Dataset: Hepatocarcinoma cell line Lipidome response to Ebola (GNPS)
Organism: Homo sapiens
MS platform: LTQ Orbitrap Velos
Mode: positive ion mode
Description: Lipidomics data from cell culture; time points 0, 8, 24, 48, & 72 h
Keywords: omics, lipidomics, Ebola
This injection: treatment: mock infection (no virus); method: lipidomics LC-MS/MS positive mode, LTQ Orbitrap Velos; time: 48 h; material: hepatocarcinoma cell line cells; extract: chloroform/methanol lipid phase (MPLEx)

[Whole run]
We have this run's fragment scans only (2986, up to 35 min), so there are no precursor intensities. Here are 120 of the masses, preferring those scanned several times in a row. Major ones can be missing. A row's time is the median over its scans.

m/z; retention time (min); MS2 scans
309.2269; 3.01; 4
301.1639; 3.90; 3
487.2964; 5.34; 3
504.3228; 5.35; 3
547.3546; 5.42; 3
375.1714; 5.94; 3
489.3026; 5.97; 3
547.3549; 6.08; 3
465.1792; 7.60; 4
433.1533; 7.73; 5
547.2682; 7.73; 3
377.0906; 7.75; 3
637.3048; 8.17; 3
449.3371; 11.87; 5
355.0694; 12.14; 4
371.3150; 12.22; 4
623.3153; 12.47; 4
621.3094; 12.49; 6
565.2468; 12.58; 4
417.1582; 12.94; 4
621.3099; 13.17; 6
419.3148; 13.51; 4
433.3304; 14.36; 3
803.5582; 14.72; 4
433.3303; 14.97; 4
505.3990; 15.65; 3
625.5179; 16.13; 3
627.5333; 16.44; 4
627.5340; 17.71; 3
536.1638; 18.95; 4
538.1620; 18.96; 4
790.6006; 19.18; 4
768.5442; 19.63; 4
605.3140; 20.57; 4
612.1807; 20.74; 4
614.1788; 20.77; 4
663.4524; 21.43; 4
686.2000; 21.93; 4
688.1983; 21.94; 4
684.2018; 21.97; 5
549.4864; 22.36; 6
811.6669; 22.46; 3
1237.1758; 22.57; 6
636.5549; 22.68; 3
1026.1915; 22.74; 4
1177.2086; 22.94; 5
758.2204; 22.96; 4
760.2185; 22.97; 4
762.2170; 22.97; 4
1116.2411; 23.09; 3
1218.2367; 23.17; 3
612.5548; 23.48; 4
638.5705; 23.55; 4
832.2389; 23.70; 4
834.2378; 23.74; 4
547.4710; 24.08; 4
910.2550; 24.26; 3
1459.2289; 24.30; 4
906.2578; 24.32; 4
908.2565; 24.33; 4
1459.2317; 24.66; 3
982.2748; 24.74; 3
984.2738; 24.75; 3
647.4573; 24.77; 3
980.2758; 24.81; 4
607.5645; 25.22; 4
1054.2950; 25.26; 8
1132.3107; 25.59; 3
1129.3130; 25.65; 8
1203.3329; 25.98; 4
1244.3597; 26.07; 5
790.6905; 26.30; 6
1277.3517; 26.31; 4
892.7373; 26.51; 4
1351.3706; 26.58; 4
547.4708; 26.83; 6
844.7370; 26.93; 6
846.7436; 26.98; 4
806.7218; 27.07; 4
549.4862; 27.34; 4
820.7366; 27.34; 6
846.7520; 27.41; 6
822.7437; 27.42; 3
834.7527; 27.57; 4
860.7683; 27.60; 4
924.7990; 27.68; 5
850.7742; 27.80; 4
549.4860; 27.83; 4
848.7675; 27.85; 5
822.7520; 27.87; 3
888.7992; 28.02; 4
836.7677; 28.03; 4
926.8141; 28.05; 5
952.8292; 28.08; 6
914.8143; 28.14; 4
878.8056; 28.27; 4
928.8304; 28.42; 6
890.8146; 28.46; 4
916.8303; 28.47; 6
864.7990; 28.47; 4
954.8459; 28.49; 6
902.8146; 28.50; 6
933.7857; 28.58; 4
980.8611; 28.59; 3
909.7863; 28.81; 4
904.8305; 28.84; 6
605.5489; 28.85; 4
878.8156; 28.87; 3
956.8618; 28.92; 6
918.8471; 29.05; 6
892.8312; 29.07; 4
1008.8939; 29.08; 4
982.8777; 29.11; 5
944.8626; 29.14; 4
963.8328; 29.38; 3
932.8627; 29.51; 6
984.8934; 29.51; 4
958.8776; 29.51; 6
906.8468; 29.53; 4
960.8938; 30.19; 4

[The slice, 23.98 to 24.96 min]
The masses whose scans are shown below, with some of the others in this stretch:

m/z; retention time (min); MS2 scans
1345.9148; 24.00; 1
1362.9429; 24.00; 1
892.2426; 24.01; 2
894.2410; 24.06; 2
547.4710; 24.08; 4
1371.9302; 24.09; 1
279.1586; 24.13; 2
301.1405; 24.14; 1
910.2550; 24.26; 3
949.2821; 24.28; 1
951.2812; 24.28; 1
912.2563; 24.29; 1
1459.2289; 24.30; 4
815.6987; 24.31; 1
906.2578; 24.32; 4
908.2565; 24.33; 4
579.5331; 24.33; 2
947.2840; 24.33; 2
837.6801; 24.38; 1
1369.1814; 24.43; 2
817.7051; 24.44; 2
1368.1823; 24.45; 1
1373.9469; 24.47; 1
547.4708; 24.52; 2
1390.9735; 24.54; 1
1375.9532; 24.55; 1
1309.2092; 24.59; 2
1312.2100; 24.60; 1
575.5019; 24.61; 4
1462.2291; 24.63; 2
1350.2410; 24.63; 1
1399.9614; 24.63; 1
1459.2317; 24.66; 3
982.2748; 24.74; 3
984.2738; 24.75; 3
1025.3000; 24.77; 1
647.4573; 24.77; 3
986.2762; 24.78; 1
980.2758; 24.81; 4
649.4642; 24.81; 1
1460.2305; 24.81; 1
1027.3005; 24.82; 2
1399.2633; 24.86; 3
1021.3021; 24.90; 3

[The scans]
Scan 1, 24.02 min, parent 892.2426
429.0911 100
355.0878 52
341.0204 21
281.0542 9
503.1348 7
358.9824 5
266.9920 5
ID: Likely siloxane background ion. (p = 0.95)

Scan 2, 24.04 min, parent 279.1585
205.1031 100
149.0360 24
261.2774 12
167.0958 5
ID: The ion is C16H23O4+. This scan alone may not settle the call.

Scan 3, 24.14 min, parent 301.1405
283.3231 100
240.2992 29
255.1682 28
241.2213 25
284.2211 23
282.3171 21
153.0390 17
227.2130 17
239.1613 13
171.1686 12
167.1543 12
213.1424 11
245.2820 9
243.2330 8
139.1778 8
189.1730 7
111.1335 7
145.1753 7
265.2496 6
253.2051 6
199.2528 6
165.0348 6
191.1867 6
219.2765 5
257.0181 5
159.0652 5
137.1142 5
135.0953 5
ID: The ion is C16H22NaO4+. Another ion of the same compound would help confirm this. Much of the strong signal is not assigned to this ion.

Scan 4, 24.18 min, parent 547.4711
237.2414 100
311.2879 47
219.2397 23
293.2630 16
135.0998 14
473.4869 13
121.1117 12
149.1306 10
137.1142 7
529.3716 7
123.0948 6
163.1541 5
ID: Ion formula probably C35H63O4+. This scan alone may not settle the call. Much of the strong signal is not assigned to this ion.

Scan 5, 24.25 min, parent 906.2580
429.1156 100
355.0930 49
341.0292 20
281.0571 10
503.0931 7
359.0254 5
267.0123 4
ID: Likely siloxane background ion. This scan alone may not settle the call. (p = 0.93)

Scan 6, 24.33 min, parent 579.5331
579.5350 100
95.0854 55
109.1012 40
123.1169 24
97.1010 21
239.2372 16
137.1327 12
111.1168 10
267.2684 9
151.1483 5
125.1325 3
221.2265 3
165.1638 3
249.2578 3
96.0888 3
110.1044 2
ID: Ion formula probably C37H71O4+.
Peak assignments: 579.5350 precursor; 267.2684 C18H35O+; 249.2578 C18H33+; 239.2372 C16H31O+; 221.2265 C16H29+; 165.1638 C12H21+; 151.1483 C11H19+; 137.1327 C10H17+; 125.1325 C9H17+; 123.1169 C9H15+; 111.1168 C8H15+; 109.1012 C8H13+; 97.1010 C7H13+; 95.0854 C7H11+

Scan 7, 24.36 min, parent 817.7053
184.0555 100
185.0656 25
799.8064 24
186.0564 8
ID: Ion formula probably C47H96N2O6P+. The selected precursor is its M+2 isotope peak.

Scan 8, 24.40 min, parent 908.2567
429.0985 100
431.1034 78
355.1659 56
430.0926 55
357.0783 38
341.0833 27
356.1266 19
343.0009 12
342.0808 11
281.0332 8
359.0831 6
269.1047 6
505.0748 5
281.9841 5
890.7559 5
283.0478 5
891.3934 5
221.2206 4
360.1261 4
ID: Likely siloxane background ion. This scan alone may not settle the call. (p = 0.93)

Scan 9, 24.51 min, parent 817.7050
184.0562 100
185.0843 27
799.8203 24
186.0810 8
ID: Ion formula probably C47H96N2O6P+. The selected precursor is its M+2 isotope peak.

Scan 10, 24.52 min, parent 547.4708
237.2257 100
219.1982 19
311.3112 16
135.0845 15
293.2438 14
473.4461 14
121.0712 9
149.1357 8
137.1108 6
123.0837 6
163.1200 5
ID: Ion formula probably C35H63O4+. This scan alone may not settle the call. Much of the strong signal is not assigned to this ion.

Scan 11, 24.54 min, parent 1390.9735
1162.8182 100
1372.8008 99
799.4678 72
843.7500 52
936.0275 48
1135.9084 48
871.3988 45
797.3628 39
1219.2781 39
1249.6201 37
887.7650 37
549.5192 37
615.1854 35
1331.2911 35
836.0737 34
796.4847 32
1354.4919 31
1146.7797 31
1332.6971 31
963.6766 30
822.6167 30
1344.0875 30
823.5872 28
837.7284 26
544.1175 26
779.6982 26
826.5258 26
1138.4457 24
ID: Ion formula probably C75H142NO17P2+. Another ion of the same compound would help confirm this.

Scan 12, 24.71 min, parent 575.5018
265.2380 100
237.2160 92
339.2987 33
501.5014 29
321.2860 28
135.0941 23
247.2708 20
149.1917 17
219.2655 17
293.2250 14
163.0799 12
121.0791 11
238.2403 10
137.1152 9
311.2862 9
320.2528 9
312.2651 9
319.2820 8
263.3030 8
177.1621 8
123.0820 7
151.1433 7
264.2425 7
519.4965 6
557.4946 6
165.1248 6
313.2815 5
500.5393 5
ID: Ion formula probably C37H67O4+. Much of the strong signal is not assigned to this ion.

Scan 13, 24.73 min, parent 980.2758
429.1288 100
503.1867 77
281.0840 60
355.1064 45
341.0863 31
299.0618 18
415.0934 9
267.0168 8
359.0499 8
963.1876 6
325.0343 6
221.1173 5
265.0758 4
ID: Likely siloxane background ion. This scan alone may not settle the call. (p = 0.93)

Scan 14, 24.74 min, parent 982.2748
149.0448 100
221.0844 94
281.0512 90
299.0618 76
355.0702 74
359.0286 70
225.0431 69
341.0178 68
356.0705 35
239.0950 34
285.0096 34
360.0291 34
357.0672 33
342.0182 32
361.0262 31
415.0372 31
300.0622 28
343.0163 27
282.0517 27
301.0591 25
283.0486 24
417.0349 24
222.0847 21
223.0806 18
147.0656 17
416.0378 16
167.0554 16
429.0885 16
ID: Low-mass fragments fit 149.0448 C5H9O5+, 147.0656 C6H11O4+. No confident formula. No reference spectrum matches.

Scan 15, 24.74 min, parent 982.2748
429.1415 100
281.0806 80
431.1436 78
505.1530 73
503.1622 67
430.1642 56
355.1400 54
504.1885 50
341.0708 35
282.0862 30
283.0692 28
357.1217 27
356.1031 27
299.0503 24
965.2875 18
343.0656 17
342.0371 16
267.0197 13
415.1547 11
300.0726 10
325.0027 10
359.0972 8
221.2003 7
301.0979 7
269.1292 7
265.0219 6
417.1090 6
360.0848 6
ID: Likely siloxane background ion. This scan alone may not settle the call. (p = 0.93)

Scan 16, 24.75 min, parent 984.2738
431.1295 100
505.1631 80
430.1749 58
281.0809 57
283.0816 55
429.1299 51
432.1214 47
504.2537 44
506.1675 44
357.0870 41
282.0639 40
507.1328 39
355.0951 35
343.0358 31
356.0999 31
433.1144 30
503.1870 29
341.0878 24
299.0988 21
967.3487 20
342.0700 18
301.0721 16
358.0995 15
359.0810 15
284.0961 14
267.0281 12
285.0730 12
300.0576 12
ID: Likely siloxane background ion. This scan alone may not settle the call. (p = 0.93)

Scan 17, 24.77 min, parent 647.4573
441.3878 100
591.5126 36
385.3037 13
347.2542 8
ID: The ion is C42H64O3P+. This scan alone may not settle the call.

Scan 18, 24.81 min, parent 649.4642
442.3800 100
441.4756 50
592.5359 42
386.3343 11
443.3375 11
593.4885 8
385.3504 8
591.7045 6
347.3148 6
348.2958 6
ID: Ion formula probably C42H64O3P+. The selected precursor is its M+2 isotope peak.

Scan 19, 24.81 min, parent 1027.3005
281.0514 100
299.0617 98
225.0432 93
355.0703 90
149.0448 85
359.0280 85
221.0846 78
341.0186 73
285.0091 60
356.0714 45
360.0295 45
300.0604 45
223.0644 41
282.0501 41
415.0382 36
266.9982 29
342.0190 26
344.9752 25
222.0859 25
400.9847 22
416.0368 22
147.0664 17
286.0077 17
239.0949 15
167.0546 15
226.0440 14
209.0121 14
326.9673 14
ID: Low-mass fragments fit 149.0448 C5H9O5+, 147.0664 C7H7N4+. No confident formula. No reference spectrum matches.

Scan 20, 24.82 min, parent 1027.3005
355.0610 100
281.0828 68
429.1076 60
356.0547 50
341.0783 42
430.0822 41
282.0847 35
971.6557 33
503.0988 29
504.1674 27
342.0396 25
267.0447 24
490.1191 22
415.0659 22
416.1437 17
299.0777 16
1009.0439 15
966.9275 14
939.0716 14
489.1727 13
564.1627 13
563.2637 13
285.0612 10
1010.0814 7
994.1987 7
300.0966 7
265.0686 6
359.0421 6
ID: Likely siloxane background ion. This scan alone may not settle the call. (p = 0.93)

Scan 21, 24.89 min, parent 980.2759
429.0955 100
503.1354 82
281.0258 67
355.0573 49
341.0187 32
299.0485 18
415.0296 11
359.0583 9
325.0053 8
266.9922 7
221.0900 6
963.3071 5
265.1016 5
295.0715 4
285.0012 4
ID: Likely siloxane background ion. This scan alone may not settle the call. (p = 0.93)

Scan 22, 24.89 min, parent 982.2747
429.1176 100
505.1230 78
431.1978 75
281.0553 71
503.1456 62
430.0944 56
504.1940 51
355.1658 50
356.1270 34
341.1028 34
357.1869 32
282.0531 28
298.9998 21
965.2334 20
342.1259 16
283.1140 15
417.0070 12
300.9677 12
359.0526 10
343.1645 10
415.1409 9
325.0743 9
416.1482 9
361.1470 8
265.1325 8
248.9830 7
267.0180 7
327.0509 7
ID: Likely siloxane background ion. This scan alone may not settle the call. (p = 0.93)

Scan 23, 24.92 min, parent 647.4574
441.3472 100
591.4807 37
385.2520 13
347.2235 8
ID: Ion formula probably C42H64O3P+. This scan alone may not settle the call.

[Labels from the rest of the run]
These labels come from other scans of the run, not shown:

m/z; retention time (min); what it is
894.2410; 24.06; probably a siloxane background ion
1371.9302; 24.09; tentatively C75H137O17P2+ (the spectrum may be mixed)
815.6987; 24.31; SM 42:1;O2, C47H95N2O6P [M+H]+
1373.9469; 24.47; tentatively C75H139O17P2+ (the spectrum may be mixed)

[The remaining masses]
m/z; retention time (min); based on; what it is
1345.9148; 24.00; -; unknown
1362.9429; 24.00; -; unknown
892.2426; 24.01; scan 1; probably a siloxane background ion
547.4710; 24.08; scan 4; tentatively C35H63O4+ (the spectrum may be mixed)
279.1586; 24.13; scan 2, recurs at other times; probably C16H23O4+ (perhaps background, or a peak's tail)
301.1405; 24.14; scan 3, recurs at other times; probably C16H22NaO4+ (the spectrum may be mixed) (perhaps background, or a peak's tail)
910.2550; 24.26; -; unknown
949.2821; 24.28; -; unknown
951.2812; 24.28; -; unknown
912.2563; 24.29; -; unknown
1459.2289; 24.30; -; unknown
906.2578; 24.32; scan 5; probably a siloxane background ion
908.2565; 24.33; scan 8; probably a siloxane background ion
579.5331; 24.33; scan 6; tentatively C37H71O4+
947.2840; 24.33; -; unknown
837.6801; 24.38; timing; probably [M+Na]+ of the molecule that gives 815.6987 (SM 42:1;O2)
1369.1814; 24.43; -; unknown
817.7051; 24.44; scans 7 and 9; perhaps an isotope peak of C47H96N2O6P+
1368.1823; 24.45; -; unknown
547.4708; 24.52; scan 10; tentatively C35H63O4+ (the spectrum may be mixed)
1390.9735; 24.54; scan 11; tentatively C75H142NO17P2+
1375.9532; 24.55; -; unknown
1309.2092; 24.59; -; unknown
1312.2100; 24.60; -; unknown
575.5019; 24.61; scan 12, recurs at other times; tentatively C37H67O4+ (the spectrum may be mixed) (perhaps background, or a peak's tail)
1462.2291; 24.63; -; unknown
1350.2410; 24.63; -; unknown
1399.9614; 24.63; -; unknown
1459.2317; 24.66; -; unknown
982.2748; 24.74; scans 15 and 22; probably a siloxane background ion
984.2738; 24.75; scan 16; probably a siloxane background ion
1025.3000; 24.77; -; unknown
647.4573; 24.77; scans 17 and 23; probably C42H64O3P+
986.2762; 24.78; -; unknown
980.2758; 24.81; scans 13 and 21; probably a siloxane background ion
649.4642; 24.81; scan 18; perhaps an isotope peak of C42H64O3P+
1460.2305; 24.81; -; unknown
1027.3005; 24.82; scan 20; probably a siloxane background ion
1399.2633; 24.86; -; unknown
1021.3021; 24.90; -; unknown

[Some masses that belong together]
- At 24.31 min, 2 masses probably come from one molecule, SM 42:1;O2 (C47H95N2O6P): 815.6987 [M+H]+ and 837.6801 [M+Na]+.